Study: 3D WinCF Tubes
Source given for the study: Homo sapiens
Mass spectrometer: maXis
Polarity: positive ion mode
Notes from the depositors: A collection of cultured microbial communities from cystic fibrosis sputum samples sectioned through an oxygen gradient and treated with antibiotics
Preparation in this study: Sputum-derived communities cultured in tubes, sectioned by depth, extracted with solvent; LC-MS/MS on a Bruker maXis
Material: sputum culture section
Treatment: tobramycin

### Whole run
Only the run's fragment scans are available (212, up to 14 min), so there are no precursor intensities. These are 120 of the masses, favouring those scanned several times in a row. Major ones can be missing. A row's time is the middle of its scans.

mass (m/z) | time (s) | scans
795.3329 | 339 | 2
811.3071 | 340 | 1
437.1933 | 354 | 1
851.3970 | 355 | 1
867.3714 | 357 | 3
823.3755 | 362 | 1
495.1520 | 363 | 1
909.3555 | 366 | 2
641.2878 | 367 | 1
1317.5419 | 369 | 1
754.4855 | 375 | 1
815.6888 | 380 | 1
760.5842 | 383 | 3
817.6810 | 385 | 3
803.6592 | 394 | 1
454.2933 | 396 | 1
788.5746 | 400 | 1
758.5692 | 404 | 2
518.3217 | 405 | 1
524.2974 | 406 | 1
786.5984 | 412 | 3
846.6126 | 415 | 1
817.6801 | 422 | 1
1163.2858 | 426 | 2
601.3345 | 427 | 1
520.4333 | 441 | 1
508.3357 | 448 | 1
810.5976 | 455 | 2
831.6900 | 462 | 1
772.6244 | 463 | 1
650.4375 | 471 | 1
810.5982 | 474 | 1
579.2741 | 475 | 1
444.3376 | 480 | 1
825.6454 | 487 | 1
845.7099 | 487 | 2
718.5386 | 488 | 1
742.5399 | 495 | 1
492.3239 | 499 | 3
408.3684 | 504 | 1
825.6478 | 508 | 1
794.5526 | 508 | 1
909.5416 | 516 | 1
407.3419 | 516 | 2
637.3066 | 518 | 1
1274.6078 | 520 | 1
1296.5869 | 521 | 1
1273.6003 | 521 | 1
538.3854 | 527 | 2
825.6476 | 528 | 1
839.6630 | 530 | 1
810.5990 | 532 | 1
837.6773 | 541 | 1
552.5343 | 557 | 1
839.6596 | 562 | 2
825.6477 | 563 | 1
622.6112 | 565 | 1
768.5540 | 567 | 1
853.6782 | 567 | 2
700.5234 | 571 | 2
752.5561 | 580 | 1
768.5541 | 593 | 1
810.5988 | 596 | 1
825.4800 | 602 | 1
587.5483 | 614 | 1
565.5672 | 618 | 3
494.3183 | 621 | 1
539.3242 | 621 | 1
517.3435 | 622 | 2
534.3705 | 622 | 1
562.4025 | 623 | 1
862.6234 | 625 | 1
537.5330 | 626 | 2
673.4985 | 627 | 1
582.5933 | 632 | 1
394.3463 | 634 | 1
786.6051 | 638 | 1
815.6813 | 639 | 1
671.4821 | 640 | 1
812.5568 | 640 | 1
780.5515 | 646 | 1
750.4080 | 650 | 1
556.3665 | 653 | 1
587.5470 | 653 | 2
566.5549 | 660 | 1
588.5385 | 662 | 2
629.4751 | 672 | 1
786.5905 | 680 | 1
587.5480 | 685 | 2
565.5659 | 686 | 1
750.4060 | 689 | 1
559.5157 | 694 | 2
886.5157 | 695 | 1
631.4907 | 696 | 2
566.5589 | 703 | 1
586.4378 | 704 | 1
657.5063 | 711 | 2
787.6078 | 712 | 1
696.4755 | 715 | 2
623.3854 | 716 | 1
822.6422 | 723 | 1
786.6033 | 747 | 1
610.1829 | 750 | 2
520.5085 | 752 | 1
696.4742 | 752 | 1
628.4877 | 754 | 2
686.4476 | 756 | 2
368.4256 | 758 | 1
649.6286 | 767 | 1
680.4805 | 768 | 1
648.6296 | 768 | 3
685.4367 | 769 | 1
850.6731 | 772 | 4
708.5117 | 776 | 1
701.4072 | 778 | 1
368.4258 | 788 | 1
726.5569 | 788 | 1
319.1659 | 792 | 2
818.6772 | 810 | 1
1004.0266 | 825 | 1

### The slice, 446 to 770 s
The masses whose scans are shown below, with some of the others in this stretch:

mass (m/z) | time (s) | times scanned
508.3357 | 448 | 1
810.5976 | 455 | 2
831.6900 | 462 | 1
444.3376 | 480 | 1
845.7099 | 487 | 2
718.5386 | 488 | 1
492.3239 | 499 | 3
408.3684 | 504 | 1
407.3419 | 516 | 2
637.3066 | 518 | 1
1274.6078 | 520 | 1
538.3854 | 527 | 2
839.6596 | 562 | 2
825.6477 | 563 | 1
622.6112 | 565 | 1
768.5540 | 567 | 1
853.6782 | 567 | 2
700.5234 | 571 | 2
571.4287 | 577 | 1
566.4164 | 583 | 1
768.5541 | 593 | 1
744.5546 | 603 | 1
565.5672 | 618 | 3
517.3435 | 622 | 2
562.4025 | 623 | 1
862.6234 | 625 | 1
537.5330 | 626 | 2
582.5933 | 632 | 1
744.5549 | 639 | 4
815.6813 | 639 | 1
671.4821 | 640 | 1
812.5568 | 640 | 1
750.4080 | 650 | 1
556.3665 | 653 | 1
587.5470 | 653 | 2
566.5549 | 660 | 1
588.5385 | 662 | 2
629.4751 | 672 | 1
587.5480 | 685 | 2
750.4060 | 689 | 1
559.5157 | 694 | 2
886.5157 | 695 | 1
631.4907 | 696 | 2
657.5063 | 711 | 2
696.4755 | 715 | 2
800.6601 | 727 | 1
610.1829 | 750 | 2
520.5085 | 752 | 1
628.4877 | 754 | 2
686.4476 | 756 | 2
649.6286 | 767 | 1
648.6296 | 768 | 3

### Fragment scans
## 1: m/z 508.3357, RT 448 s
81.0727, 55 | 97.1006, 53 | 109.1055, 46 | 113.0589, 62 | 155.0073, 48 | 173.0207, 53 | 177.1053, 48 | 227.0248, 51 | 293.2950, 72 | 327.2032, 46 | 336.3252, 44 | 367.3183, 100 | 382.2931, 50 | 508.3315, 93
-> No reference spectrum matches. No confident formula. Neutral losses: C2H8NO4P to 367.3183. By mass alone: 97.1006 C7H13+.

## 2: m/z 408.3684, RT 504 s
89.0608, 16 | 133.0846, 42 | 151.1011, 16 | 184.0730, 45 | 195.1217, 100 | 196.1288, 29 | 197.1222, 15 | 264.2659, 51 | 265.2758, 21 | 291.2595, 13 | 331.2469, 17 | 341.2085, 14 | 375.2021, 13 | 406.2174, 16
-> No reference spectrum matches. No confident formula. By mass alone: 89.0608 C4H9O2+. Commonly read as 89.0608 (polyethylene glycol unit), though other structures fit.

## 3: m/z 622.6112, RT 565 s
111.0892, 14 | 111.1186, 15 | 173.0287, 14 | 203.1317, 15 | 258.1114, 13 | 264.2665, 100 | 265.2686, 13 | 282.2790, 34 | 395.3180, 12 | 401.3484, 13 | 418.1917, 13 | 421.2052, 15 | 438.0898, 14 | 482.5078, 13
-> Level 3: Cer 18:1;O2/22:0 | C40H79NO3 | [M+H]+. Double-bond positions are not determined.
Annotated peaks: 264.2665 C18H34N+ | 282.2790 C18H36NO+

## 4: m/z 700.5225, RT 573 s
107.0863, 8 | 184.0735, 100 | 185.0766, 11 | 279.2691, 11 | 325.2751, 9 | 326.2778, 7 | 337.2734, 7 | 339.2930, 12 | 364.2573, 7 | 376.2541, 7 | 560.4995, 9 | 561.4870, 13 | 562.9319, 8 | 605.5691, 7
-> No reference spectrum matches. No confident formula. By mass alone: 107.0863 C8H11+.

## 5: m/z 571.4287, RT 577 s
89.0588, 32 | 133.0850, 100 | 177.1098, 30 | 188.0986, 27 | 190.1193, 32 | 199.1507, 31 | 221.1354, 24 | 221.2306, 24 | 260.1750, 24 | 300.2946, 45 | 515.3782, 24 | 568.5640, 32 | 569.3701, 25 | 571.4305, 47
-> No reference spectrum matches. No confident formula. By mass alone: 89.0588 C4H9O2+. Commonly read as 89.0588 (polyethylene glycol unit), though other structures fit.

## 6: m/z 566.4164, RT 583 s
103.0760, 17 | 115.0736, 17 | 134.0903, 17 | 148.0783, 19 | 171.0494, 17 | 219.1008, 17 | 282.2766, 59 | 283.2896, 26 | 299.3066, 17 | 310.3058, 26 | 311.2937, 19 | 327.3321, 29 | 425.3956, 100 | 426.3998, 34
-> Lipid: LPE 24:0 (C29H60NO7P, [M+H]+).
Annotated peaks: 103.0760 C5H11O2+ | 115.0736 C6H11O2+ | 219.1008 C13H15O3+ | 282.2766 C18H36NO+ | 311.2937 C20H39O2+ | 425.3956 C27H53O3+

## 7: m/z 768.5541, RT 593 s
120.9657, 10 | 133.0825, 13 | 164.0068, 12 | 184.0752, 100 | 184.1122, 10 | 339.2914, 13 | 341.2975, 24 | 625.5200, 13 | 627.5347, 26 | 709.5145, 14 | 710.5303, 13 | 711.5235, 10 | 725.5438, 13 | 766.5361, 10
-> The ion is C43H79NO8P+. Confidence 0.93. Class: Glycerophospholipids.
Annotated peaks: 184.1122 C13H14N+ | 627.5347 C41H71O4+ | 709.5145 C41H74O7P+ (C2H5NO lost) | 725.5438 C42H78O7P+ (HNCO lost)

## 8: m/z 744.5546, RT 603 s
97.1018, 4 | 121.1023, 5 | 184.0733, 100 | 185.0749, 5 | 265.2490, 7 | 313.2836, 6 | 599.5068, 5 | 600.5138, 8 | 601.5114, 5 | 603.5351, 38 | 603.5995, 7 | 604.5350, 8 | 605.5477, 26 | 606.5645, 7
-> The ion is C41H79NO8P+. Confidence 0.98. Class: Glycerophospholipids.
Annotated peaks: 97.1018 C7H13+ | 603.5351 C39H71O4+ | 605.5477 C39H73O4+

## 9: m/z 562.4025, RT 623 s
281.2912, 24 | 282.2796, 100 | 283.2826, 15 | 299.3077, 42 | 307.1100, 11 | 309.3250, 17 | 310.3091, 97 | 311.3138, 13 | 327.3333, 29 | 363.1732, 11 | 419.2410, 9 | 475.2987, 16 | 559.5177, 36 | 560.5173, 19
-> Best ion formula, uncertain: C33H57NO4P+. Confidence 0.52.
Chance of each structure for C33H53O4P [M+NH4]+: bis(2,4-ditert-butylphenyl) pentyl phosphate, CCCCCOP(=O)(Oc1ccc(C(C)(C)C)cc1C(C)(C)C)Oc1ccc(C(C)(C)C)cc1C(C)(C)C, p=0.12 | other, p=0.88
Annotated peaks: 282.2796 C18H36NO+ | 310.3091 C20H40NO+ | 363.1732 C20H28O4P+ | 475.2987 C28H44O4P+ (C5H13N lost)

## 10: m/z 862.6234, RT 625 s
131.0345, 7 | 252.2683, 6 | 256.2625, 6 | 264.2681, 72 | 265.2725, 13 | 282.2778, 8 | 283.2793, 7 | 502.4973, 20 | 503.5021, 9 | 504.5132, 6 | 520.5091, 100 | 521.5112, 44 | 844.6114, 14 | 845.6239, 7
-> Hex2Cer 18:1;O2/16:0, C46H87NO13, [M+H]+ (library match). Double-bond positions are not determined. (dihexosylceramide).
Annotated peaks: 252.2683 C17H34N+ | 256.2625 C16H34NO+ | 264.2681 C18H34N+ | 282.2778 C18H36NO+ | 502.4973 C34H64NO+ | 504.5132 C34H66NO+ | 520.5091 C34H66NO2+

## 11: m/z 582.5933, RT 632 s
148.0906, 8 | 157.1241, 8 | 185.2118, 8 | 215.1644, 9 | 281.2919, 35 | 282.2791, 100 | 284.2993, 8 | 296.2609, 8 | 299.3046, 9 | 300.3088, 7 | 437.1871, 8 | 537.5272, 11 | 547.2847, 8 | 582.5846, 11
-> The ion is C36H76N3O2+. This ion alone may not settle the call. Confidence 0.95.
Annotated peaks: 281.2919 C18H37N2+ | 282.2791 C18H36NO+ | 299.3046 C18H39N2O+ | 582.5846 C36H76N3O2+ precursor

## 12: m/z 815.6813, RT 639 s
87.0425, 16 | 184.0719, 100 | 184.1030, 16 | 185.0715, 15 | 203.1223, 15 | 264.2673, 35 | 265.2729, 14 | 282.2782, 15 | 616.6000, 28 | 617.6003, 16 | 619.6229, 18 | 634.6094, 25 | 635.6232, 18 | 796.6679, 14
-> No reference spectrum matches. No confident formula. By mass alone: 87.0425 C4H7O2+.

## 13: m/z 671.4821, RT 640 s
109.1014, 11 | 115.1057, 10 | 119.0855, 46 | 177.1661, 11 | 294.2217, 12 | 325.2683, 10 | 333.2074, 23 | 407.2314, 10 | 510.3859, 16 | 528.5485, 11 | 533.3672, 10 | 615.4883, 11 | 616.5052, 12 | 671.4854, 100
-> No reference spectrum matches. No confident formula. By mass alone: 119.0855 C9H11+, 109.1014 C8H13+.

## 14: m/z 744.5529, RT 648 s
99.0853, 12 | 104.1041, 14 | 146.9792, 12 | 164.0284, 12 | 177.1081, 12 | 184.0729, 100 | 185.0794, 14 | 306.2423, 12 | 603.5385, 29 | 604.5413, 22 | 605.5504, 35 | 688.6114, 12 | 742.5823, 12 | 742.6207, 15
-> Best ion formula, uncertain: C41H79NO8P+.

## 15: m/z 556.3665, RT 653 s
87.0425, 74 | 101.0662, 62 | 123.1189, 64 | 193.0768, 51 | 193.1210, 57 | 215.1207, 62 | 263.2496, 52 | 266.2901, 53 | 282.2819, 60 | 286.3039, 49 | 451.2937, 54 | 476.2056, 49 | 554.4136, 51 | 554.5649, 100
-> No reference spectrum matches. No confident formula. By mass alone: 87.0425 C4H7O2+.

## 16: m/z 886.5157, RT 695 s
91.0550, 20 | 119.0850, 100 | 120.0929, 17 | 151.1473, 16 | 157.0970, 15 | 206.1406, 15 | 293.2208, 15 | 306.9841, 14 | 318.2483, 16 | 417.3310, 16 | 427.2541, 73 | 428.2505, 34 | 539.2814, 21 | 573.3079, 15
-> Best ion formula, uncertain: C45H76NO16+. Confidence 0.57.
Annotated peaks: 91.0550 C7H7+ | 119.0850 C9H11+ | 151.1473 C11H19+ | 427.2541 C19H39O10+ | 428.2505 C18H38NO10+ | 539.2814 C28H43O10+ | 573.3079 C25H49O14+

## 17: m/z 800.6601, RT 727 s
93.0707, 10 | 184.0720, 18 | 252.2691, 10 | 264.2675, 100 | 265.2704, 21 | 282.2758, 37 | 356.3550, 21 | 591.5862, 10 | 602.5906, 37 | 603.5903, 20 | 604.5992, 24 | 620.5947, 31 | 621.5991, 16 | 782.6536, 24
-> Ion C46H90NO9+, likely [M+H]+ of C46H89NO9; structure open. Confidence 0.93.
Annotated peaks: 93.0707 C7H9+ | 252.2691 C17H34N+ | 264.2675 C18H34N+ | 282.2758 C18H36NO+ | 591.5862 C43H75+ | 604.5992 C40H78NO2+ | 620.5947 C40H78NO3+ | 621.5991 C44H77O+ | 782.6536 C46H88NO8+ (H2O lost)

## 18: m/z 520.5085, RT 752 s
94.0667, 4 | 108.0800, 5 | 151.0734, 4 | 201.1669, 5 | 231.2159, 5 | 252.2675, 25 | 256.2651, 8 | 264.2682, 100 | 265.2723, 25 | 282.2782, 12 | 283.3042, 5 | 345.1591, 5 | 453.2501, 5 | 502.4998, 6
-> Lipid: Cer 18:1;O2/16:0 (C34H67NO3, [M+H-H2O]+). Double-bond positions are not determined.
Annotated peaks: 108.0800 C7H10N+ | 252.2675 C17H34N+ | 264.2682 C18H34N+ | 282.2782 C18H36NO+ | 502.4998 C34H64NO+ (H2O lost)

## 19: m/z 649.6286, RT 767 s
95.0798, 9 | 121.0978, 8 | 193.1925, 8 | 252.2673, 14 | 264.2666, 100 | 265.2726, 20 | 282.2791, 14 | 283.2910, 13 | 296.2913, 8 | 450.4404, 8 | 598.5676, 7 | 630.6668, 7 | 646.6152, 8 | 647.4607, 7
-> Tentatively the lipid Cer 42:2;O2 (C42H81NO3, [M+H]+). What was isolated is the M+1 isotope of that ion. Confidence 0.53.

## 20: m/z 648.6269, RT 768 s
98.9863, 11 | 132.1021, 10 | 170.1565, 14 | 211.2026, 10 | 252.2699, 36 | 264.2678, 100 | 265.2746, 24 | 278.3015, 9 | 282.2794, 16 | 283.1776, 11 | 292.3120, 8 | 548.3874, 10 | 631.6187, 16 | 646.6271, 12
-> [M+H]+ of Cer 18:1;O2/24:1, C42H81NO3 (rule-based lipid annotation).
Annotated peaks: 132.1021 C6H14NO2+ | 252.2699 C17H34N+ | 264.2678 C18H34N+ | 282.2794 C18H36NO+

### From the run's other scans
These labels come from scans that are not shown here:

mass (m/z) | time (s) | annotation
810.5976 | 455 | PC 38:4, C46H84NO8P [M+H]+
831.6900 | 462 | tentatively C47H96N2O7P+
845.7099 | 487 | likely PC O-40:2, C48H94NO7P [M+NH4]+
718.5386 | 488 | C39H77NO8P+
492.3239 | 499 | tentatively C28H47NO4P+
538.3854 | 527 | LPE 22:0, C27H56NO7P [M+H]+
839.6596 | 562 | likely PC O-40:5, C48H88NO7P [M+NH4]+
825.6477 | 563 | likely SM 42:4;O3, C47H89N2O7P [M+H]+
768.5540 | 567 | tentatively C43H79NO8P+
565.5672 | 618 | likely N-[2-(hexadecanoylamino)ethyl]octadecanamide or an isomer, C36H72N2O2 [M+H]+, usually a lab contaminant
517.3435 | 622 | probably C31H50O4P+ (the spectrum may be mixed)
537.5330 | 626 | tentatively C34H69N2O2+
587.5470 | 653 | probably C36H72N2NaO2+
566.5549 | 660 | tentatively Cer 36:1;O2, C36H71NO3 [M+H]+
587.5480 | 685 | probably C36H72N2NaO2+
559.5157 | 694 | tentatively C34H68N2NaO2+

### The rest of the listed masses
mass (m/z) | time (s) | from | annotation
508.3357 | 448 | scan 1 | no label
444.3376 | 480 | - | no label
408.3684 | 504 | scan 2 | no label
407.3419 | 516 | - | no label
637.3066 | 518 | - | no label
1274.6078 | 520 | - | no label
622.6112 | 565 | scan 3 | Cer 18:1;O2/22:0, C40H79NO3 [M+H]+
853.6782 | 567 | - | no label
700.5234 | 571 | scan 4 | no label
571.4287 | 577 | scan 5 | no label
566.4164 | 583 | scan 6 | LPE 24:0, C29H60NO7P [M+H]+
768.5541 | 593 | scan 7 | C43H79NO8P+
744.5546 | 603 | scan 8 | C41H79NO8P+
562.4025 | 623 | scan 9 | tentatively C33H57NO4P+
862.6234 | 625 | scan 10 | putatively Hex2Cer 18:1;O2/16:0, C46H87NO13 [M+H]+
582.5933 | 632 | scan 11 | probably C36H76N3O2+
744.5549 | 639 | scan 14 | tentatively C41H79NO8P+
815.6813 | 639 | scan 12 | no label
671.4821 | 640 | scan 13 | no label
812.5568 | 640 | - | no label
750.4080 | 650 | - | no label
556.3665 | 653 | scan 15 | no label
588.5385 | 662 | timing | probably [M+Na]+ of the molecule that gives 566.5549 (tentatively Cer 36:1;O2)
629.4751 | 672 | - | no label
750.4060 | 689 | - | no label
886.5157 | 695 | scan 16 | tentatively C45H76NO16+
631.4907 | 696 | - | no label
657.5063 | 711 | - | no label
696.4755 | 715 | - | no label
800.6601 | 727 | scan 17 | probably C46H89NO9 [M+H]+
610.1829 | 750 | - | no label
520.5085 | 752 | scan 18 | Cer 18:1;O2/16:0, C34H67NO3 [M+H-H2O]+
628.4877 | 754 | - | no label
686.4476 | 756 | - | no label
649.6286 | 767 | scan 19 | perhaps an isotope peak of C42H82NO3+
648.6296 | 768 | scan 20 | Cer 18:1;O2/24:1, C42H81NO3 [M+H]+

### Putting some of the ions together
- At 660 s, 2 masses probably come from one molecule, tentatively Cer 36:1;O2 (C36H71NO3): 566.5549 [M+H]+ and 588.5385 [M+Na]+.